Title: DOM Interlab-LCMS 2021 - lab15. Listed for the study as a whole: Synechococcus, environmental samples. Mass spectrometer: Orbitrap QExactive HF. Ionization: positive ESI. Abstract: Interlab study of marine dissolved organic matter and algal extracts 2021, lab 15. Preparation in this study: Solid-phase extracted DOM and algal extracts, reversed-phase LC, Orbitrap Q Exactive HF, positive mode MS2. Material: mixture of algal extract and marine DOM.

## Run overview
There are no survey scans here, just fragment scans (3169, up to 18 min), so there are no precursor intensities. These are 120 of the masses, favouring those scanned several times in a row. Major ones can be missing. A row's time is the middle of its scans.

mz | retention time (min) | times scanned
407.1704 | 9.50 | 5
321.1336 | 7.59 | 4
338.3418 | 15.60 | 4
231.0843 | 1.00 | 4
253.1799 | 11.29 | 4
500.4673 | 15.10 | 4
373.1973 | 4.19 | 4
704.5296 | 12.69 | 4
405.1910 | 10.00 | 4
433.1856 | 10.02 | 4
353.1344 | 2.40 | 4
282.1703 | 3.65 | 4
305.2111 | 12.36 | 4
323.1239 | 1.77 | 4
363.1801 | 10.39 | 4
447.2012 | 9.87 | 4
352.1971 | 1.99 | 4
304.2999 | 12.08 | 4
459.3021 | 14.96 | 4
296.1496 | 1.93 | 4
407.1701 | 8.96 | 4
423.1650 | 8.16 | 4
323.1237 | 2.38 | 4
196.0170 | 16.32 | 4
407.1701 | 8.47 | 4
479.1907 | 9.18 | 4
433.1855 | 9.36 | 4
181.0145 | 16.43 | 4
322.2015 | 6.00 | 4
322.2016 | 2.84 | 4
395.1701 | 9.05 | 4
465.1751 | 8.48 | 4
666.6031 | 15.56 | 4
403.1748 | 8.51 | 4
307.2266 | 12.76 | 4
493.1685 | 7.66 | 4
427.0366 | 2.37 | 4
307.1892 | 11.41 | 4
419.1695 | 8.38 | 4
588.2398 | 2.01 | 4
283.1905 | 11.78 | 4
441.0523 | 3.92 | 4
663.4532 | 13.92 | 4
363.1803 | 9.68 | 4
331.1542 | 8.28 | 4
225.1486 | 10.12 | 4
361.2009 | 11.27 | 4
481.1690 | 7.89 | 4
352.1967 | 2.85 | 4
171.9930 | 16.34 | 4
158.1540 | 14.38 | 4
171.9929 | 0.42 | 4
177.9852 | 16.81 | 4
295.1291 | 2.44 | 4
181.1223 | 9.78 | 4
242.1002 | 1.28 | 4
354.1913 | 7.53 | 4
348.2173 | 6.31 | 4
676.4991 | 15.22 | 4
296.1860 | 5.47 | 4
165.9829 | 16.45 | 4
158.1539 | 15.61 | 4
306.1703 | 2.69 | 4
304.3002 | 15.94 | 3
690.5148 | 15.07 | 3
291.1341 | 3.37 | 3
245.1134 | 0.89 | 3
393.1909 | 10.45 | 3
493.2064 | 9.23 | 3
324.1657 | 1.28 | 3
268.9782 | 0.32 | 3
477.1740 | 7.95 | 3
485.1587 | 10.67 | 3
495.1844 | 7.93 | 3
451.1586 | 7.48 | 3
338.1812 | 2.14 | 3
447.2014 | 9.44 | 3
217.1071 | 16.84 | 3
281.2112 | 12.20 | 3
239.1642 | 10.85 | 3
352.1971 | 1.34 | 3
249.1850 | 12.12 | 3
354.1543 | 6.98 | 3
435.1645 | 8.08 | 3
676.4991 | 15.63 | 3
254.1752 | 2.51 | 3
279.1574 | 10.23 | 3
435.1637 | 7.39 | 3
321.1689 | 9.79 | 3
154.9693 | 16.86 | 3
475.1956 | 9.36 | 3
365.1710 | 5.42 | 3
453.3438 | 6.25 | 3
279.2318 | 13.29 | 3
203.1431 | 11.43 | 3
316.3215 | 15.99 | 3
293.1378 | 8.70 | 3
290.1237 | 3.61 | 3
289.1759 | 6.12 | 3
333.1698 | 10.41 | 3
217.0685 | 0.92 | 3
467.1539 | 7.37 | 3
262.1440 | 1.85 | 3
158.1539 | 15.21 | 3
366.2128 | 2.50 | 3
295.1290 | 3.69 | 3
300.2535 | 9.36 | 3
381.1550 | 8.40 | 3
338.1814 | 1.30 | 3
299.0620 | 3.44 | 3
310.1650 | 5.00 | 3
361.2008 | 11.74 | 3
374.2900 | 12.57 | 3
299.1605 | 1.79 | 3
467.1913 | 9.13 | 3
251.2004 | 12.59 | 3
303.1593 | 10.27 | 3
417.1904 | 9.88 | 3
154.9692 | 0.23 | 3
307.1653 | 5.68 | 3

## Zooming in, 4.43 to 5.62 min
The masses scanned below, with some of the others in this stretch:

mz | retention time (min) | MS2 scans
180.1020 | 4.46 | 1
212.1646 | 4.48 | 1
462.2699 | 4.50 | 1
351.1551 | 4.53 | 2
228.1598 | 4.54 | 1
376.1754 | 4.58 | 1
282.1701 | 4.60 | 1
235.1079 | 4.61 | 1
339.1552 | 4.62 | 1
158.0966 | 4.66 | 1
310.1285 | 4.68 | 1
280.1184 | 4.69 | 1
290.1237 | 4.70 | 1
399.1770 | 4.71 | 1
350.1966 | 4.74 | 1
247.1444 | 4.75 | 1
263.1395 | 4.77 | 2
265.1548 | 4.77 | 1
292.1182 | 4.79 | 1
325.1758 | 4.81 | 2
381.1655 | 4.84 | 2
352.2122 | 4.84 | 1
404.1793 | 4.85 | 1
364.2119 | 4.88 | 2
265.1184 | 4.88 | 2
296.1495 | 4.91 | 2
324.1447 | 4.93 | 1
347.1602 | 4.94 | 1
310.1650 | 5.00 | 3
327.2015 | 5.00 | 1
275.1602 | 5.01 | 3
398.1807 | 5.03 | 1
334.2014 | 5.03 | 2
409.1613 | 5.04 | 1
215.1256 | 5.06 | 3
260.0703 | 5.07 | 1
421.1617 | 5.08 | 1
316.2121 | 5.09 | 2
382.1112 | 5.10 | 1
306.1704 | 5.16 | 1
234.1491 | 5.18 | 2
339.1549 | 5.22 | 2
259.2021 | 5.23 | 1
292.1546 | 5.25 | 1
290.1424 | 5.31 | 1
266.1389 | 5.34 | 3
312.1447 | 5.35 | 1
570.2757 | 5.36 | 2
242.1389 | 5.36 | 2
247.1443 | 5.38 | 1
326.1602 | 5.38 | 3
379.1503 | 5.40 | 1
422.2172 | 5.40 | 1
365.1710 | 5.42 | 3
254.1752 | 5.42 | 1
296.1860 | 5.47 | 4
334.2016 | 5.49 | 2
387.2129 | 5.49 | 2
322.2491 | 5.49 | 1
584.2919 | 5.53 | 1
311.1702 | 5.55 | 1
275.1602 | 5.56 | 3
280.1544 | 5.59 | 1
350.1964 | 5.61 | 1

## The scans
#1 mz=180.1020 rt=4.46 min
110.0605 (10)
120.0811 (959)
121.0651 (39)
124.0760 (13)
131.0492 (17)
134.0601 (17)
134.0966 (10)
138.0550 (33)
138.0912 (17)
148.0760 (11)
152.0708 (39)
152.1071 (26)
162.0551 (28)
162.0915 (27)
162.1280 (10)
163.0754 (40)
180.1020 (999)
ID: Ion formula C10H14NO2+; adduct and structure open. (p = 1.00).
Assigned peaks:
- 180.1020 precursor
- 163.0754 C10H11O2+ loss of NH3
- 152.0708 C8H10NO2+ loss of C2H4
- 121.0651 C8H9O+ loss of C2H5NO
- 120.0811 C8H10N+ loss of C2H4O2

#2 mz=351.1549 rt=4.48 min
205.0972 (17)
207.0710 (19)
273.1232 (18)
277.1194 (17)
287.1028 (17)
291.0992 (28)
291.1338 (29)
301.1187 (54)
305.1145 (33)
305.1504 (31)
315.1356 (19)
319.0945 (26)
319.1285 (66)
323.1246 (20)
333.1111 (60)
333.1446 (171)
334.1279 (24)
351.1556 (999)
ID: Best ion formula, uncertain: C17H23N2O6+. (p = 0.75).
Assigned peaks:
- 351.1556 precursor
- 333.1446 C17H21N2O5+ loss of H2O
- 323.1246 C15H19N2O6+ loss of C2H4
- 315.1356 C17H19N2O4+ loss of 2 H2O
- 305.1504 C16H21N2O4+ loss of CH2O2
- 305.1145 C15H17N2O5+ loss of C2H6O
- 301.1187 C16H17N2O4+
- 291.1338 C15H19N2O4+ loss of C2H4O2
- 291.0992 C14H15N2O5+ loss of C3H8O
- 287.1028 C15H15N2O4+
- 277.1194 C14H17N2O4+ loss of C3H6O2
- 273.1232 C15H17N2O3+ loss of C2H6O3
- 205.0972 C11H13N2O2+

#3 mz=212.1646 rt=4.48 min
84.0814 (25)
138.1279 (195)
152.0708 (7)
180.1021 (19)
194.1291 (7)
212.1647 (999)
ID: Ion formula C12H22NO2+; adduct and structure open. (p = 1.00).
Assigned peaks:
- 212.1647 precursor
- 138.1279 C9H16N+ loss of C3H6O2
- 84.0814 C5H10N+

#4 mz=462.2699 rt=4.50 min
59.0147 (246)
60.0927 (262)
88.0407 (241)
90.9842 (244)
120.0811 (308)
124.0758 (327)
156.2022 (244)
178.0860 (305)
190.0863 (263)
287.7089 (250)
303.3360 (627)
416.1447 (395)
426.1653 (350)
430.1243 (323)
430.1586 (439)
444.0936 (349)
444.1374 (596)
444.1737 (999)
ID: Fragments with one fitting formula: 124.0758 C7H10NO+, 120.0811 C8H10N+. Often a marker: 120.0811 (phenylalanine immonium); isomers are possible.

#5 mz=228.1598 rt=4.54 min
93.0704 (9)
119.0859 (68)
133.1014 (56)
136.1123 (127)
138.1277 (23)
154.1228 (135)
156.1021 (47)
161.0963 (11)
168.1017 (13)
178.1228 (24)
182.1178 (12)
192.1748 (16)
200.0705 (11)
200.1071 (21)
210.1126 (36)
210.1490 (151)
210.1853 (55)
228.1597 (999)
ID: C12H22NO3+; most likely C12H21NO3 as [M+H]+. No structure assigned. (p = 0.87).
Assigned peaks:
- 228.1597 precursor
- 210.1490 C12H20NO2+ loss of H2O
- 182.1178 C10H16NO2+ loss of C2H6O
- 178.1228 C11H16NO+
- 168.1017 C9H14NO2+ loss of C3H8O
- 161.0963 C11H13O+
- 156.1021 C8H14NO2+ loss of C4H8O
- 154.1228 C9H16NO+ loss of C3H6O2
- 138.1277 C9H16N+ loss of C3H6O3
- 136.1123 C9H14N+ loss of C3H8O3
- 133.1014 C10H13+
- 119.0859 C9H11+
- 93.0704 C7H9+

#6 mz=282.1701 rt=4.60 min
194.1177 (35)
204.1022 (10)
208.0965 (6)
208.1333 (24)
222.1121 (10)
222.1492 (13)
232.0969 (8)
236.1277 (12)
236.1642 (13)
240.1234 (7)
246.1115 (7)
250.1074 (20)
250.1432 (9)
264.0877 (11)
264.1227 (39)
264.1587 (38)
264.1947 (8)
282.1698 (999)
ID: C15H24NO4+; most likely C15H23NO4 as [M+H]+. No structure assigned. (p = 0.84).
Assigned peaks:
- 282.1698 precursor
- 240.1234 C12H18NO4+ loss of C3H6
- 236.1642 C14H22NO2+ loss of CH2O2
- 236.1277 C13H18NO3+ loss of C2H6O
- 222.1492 C13H20NO2+ loss of C2H4O2
- 222.1121 C12H16NO3+ loss of C3H8O
- 208.1333 C12H18NO2+ loss of C3H6O2
- 208.0965 C11H14NO3+ loss of C4H10O
- 204.1022 C12H14NO2+
- 194.1177 C11H16NO2+ loss of C4H8O2

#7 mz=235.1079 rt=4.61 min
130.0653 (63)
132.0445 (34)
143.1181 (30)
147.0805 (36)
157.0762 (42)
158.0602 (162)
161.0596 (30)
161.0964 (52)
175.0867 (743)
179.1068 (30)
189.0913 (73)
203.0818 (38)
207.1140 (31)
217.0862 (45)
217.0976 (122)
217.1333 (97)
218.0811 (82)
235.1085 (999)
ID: Ion formula C12H15N2O3+; adduct and structure open. (p = 1.00).
Assigned peaks:
- 235.1085 precursor
- 218.0811 C12H12NO3+ loss of NH3
- 217.0976 C12H13N2O2+ loss of H2O
- 207.1140 C11H15N2O2+ loss of CO
- 203.0818 C11H11N2O2+ loss of CH4O
- 179.1068 C11H15O2+ loss of CN2O
- 175.0867 C10H11N2O+ loss of C2H4O2
- 161.0964 C11H13O+ loss of CH2N2O2
- 161.0596 C10H9O2+ loss of C2H6N2O
- 158.0602 C10H8NO+ loss of C2H7NO2
- 157.0762 C10H9N2+ loss of C2H6O3
- 147.0805 C10H11O+ loss of C2H4N2O2
- 132.0445 C8H6NO+
- 130.0653 C9H8N+

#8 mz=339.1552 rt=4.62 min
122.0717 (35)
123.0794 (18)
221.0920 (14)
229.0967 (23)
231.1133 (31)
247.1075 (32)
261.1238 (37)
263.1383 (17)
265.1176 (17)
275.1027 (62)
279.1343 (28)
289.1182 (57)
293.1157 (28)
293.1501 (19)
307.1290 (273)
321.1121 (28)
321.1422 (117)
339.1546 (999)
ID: Ion formula C16H23N2O6+; adduct and structure open. (p = 0.99).
Assigned peaks:
- 339.1546 precursor
- 307.1290 C15H19N2O5+ loss of CH4O
- 293.1501 C15H21N2O4+ loss of CH2O2
- 289.1182 C15H17N2O4+
- 279.1343 C14H19N2O4+ loss of C2H4O2
- 275.1027 C14H15N2O4+
- 261.1238 C14H17N2O3+ loss of C2H6O3
- 247.1075 C13H15N2O3+ loss of C3H8O3
- 231.1133 C13H15N2O2+
- 221.0920 C11H13N2O3+

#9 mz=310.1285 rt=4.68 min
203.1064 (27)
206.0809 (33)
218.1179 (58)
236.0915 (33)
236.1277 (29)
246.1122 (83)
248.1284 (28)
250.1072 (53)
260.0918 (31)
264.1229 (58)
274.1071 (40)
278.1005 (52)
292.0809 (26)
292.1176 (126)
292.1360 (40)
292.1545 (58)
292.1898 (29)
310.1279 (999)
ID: C15H20NO6+; most likely C15H19NO6 as [M+H]+. No structure assigned. (p = 0.83).
Assigned peaks:
- 310.1279 precursor
- 274.1071 C15H16NO4+ loss of 2 H2O
- 264.1229 C14H18NO4+ loss of CH2O2
- 260.0918 C14H14NO4+
- 250.1072 C13H16NO4+ loss of C2H4O2
- 248.1284 C14H18NO3+ loss of CH2O3
- 246.1122 C14H16NO3+ loss of CH2O2 + H2O
- 236.1277 C13H18NO3+ loss of C2H2O3
- 236.0915 C12H14NO4+ loss of C3H6O2
- 218.1179 C13H16NO2+ loss of C2H4O4
- 206.0809 C11H12NO3+
- 203.1064 C13H15O2+

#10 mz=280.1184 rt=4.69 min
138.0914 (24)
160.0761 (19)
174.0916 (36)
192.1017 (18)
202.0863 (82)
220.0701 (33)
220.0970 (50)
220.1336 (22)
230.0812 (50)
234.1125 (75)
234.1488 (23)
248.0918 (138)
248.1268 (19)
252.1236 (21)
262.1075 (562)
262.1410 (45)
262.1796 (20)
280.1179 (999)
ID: Ion formula C14H18NO5+; adduct and structure open. (p = 1.00).
Assigned peaks:
- 280.1179 precursor
- 262.1075 C14H16NO4+ loss of H2O
- 248.0918 C13H14NO4+ loss of CH4O
- 234.1125 C13H16NO3+ loss of CH2O2
- 230.0812 C13H12NO3+
- 220.0970 C12H14NO3+ loss of C2H4O2
- 202.0863 C12H12NO2+ loss of C2H6O3
- 174.0916 C11H12NO+
- 138.0914 C8H12NO+

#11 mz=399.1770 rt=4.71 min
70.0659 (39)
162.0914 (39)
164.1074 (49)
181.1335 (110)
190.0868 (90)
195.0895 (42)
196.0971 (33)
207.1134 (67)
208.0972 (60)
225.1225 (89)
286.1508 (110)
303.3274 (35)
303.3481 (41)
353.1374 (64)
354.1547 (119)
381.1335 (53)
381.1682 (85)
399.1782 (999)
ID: Best ion formula, uncertain: C18H27N2O8+. A better scan would help confirm this. (p = 0.71).
Assigned peaks:
- 399.1782 precursor
- 354.1547 C17H24NO7+ loss of CH3NO
- 208.0972 C11H14NO3+
- 207.1134 C11H15N2O2+
- 196.0971 C10H14NO3+
- 195.0895 C10H13NO3+•
- 190.0868 C11H12NO2+
- 181.1335 C10H17N2O+
- 164.1074 C10H14NO+
- 162.0914 C10H12NO+
- 70.0659 C4H8N+

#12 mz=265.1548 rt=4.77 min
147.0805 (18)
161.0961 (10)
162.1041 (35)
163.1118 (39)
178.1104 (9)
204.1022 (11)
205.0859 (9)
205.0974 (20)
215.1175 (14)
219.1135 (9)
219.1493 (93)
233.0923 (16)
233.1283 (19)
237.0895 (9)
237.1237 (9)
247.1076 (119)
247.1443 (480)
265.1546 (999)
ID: Ion formula C14H21N2O3+; adduct and structure open. (p = 1.00).
Ranked candidates for C14H20N2O3 [M+H]+:
- CC(C)C(NC(=O)CNCc1ccccc1)C(=O)O: 0.05
- Phenylalanylvaline, CC(C)C(NC(=O)C(N)Cc1ccccc1)C(=O)O: 0.04
- Valylphenylalanine, CC(C)C(N)C(=O)NC(Cc1ccccc1)C(=O)O: 0.04
- something else: 0.87
Assigned peaks:
- 265.1546 precursor
- 247.1443 C14H19N2O2+ loss of H2O
- 219.1493 C13H19N2O+ loss of CH2O2
- 205.0974 C11H13N2O2+ loss of C3H8O
- 163.1118 C11H15O+

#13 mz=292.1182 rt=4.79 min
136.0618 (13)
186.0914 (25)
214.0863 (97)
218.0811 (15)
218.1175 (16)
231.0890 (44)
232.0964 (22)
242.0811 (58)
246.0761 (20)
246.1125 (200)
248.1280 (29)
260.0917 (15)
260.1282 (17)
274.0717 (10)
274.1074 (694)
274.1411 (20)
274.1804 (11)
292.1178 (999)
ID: Ion formula C15H18NO5+; adduct and structure open. (p = 1.00).
Assigned peaks:
- 292.1178 precursor
- 274.1074 C15H16NO4+ loss of H2O
- 248.1280 C14H18NO3+ loss of CO2
- 246.1125 C14H16NO3+ loss of CH2O2
- 242.0811 C14H12NO3+
- 214.0863 C13H12NO2+ loss of C2H6O3

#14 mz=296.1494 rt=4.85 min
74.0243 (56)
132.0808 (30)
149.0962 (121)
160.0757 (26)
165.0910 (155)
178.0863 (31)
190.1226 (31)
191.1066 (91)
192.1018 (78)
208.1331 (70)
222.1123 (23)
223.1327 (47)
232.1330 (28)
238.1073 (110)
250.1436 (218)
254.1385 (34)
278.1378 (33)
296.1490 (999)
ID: C15H22NO5+; most likely C15H21NO5 as [M+H]+. No structure assigned. (p = 0.89).
Assigned peaks:
- 296.1490 precursor
- 254.1385 C13H20NO4+ loss of C2H2O
- 250.1436 C14H20NO3+ loss of CH2O2
- 238.1073 C12H16NO4+ loss of C3H6O
- 232.1330 C14H18NO2+ loss of CH2O2 + H2O
- 223.1327 C13H19O3+ loss of C2H3NO2
- 222.1123 C12H16NO3+ loss of C3H6O2
- 208.1331 C12H18NO2+ loss of C3H4O3
- 192.1018 C11H14NO2+
- 191.1066 C12H15O2+
- 190.1226 C12H16NO+
- 178.0863 C10H12NO2+
- 165.0910 C10H13O2+
- 160.0757 C10H10NO+
- 149.0962 C10H13O+
- 132.0808 C9H10N+
- 74.0243 C2H4NO2+

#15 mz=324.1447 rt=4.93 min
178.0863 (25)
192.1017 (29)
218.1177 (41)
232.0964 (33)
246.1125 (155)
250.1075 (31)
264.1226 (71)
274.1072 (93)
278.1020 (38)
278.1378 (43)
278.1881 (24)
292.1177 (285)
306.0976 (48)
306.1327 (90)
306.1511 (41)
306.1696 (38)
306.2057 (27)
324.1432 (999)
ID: C16H22NO6+; most likely C16H21NO6 as [M+H]+. No structure assigned.

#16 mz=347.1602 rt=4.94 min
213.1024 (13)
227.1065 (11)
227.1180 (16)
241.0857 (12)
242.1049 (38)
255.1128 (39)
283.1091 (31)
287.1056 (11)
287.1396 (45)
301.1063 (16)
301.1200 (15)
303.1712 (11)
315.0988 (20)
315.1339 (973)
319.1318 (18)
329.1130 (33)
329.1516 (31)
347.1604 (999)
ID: Tentatively COc1cc(-c2nc3c(n2O)C(=O)CC(C)(C)C3)cc(OC)c1OC or a related isomer (C18H22N2O5, [M+H]+). (p = 0.51).
Assigned peaks:
- 347.1604 precursor
- 315.1339 C17H19N2O4+ loss of CH4O
- 287.1396 C16H19N2O3+ loss of C2H4O2

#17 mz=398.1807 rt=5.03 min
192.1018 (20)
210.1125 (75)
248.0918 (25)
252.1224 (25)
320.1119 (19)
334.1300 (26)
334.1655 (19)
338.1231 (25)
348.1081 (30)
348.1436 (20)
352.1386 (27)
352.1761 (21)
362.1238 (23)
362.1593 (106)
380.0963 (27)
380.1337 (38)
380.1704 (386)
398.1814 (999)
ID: C19H28NO8+; most likely C19H27NO8 as [M+H]+. No structure assigned. (p = 0.81).
Assigned peaks:
- 398.1814 precursor
- 380.1704 C19H26NO7+ loss of H2O
- 352.1761 C18H26NO6+ loss of CH2O2
- 334.1655 C18H24NO5+ loss of CH2O2 + H2O
- 334.1300 C17H20NO6+
- 248.0918 C13H14NO4+
- 210.1125 C11H16NO3+
- 192.1018 C11H14NO2+

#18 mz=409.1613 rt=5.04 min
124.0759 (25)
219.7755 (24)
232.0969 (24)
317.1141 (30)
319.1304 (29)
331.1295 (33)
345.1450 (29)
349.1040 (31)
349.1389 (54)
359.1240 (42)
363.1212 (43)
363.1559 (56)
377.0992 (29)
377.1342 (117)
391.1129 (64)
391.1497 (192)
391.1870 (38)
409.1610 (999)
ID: Precursor loses CH2O2 to 363.1559, C2H6O to 363.1212. Fragments with one fitting formula: 124.0759 C7H10NO+.

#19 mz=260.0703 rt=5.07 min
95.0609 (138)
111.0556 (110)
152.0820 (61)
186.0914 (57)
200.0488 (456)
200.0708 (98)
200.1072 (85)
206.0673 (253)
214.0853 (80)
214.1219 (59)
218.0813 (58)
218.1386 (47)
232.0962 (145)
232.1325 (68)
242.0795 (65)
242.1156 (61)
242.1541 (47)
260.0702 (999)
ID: Ion formula C9H14N3O4S+; adduct and structure open. A better scan would help confirm this.

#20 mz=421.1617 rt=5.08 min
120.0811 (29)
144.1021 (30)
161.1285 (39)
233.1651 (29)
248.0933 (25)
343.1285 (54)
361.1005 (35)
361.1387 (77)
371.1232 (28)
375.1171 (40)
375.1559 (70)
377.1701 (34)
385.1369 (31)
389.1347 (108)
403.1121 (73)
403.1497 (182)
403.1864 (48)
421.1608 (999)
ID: Fragments with one fitting formula: 161.1285 C7H17N2O2+, 144.1021 C7H14NO2+, 120.0811 C8H10N+. Often a marker: 120.0811 (phenylalanine immonium); isomers are possible.

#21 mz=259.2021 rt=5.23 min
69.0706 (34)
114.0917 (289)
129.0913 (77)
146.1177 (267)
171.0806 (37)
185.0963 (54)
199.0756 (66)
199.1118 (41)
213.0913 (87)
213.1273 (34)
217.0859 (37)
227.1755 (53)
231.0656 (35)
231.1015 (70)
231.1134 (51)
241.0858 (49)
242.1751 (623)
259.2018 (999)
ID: Precursor loses NH3 to 242.1751. Candidate ion formulas, none certain: C13H27N2O3+ 0.65. The first would be C13H26N2O3 as [M+H]+. Under C13H27N2O3+: fragments: 242.1751 C13H24NO3+, 227.1755 C12H23N2O2+, 146.1177 C7H16NO2+, 129.0913 C7H13O2+, 114.0917 C6H12NO+, 69.0706 C5H9+.

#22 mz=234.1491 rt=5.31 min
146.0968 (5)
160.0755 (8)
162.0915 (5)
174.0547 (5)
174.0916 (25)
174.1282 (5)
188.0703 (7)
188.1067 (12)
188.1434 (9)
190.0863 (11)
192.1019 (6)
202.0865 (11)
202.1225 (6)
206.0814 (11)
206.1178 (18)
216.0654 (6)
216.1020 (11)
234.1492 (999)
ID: Ion formula C14H20NO2+; adduct and structure open. (p = 0.95).
Assigned peaks:
- 234.1492 precursor
- 206.1178 C12H16NO2+ loss of C2H4
- 202.1225 C13H16NO+ loss of CH4O
- 192.1019 C11H14NO2+ loss of C3H6
- 190.0863 C11H12NO2+ loss of C3H8
- 188.1434 C13H18N+ loss of CH2O2
- 188.1067 C12H14NO+ loss of C2H6O
- 174.1282 C12H16N+ loss of C2H4O2
- 174.0916 C11H12NO+ loss of C3H8O
- 162.0915 C10H12NO+ loss of C4H8O
- 160.0755 C10H10NO+ loss of C4H10O
- 146.0968 C10H12N+ loss of C4H8O2

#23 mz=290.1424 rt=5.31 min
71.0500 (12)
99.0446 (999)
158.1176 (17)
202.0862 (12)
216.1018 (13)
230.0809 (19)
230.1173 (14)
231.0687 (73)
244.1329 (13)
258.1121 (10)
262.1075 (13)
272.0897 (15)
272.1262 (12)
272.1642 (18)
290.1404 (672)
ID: Candidate ion formulas, none certain: C13H24NO4S+ 0.61. The first would be C13H23NO4S as [M+H]+. Under C13H24NO4S+: peaks explained: 231.0687 C10H15O4S+, 99.0446 C5H7O2+.

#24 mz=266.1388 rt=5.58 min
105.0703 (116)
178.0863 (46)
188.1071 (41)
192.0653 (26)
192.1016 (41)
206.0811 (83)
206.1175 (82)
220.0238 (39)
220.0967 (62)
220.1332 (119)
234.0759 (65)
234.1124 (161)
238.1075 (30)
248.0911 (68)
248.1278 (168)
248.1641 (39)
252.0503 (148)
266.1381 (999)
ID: Ion formula C14H20NO4+; adduct and structure open. (p = 1.00).
Assigned peaks:
- 266.1381 precursor
- 248.1278 C14H18NO3+ loss of H2O
- 238.1075 C12H16NO4+ loss of C2H4
- 234.1124 C13H16NO3+ loss of CH4O
- 220.1332 C13H18NO2+ loss of CH2O2
- 220.0967 C12H14NO3+ loss of C2H6O
- 206.1175 C12H16NO2+ loss of C2H4O2
- 206.0811 C11H12NO3+ loss of C3H8O
- 192.1016 C11H14NO2+ loss of C3H6O2
- 192.0653 C10H10NO3+ loss of C4H10O
- 188.1071 C12H14NO+ loss of C2H6O3
- 178.0863 C10H12NO2+ loss of C4H8O2
- 105.0703 C8H9+

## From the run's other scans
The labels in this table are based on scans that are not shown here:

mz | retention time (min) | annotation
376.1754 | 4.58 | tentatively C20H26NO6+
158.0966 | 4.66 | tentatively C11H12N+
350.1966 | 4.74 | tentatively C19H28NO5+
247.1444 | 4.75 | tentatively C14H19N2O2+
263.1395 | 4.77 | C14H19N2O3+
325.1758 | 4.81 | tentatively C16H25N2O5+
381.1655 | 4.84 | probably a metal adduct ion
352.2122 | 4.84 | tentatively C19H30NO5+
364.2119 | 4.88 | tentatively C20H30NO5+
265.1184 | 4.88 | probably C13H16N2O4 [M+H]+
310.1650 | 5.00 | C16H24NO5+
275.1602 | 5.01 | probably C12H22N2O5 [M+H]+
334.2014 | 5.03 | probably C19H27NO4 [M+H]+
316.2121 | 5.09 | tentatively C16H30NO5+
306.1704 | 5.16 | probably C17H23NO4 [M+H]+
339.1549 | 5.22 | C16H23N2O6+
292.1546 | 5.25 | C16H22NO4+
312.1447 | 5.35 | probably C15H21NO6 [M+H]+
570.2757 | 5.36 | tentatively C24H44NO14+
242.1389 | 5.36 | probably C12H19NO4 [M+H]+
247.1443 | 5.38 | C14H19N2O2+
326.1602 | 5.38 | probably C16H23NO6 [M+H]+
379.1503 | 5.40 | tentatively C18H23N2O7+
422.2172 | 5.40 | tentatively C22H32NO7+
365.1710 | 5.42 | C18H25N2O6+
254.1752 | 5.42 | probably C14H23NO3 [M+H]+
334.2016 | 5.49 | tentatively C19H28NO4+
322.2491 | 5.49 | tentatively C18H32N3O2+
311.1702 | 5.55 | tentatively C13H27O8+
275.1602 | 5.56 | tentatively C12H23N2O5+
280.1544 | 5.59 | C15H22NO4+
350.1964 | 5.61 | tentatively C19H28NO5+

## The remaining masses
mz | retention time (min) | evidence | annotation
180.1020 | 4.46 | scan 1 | C10H14NO2+
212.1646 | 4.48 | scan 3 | C12H22NO2+
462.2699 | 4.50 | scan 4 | unknown
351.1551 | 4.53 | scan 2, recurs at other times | tentatively C17H23N2O6+ (perhaps background, or a peak's tail)
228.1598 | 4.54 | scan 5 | probably C12H21NO3 [M+H]+
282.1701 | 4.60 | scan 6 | probably C15H23NO4 [M+H]+
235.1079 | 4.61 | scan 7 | C12H15N2O3+
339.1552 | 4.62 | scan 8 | C16H23N2O6+
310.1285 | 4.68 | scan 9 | probably C15H19NO6 [M+H]+
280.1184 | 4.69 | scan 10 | C14H18NO5+
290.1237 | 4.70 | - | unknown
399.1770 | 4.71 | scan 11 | tentatively C18H27N2O8+
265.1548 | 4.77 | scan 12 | C14H21N2O3+
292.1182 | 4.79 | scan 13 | C15H18NO5+
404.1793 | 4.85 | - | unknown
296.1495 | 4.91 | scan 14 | probably C15H21NO5 [M+H]+
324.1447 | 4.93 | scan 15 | probably C16H21NO6 [M+H]+
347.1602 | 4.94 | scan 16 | tentatively COc1cc(-c2nc3c(n2O)C(=O)CC(C)(C)C3)cc(OC)c1OC or an isomer, C18H22N2O5 [M+H]+
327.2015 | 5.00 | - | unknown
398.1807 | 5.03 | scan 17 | probably C19H27NO8 [M+H]+
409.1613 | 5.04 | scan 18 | unknown
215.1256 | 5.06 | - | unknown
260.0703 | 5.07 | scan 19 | probably C9H14N3O4S+
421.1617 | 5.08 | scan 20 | unknown
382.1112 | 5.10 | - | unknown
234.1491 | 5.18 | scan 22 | C14H20NO2+
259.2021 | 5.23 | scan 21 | unknown
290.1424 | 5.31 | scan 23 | unknown
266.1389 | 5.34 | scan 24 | C14H20NO4+
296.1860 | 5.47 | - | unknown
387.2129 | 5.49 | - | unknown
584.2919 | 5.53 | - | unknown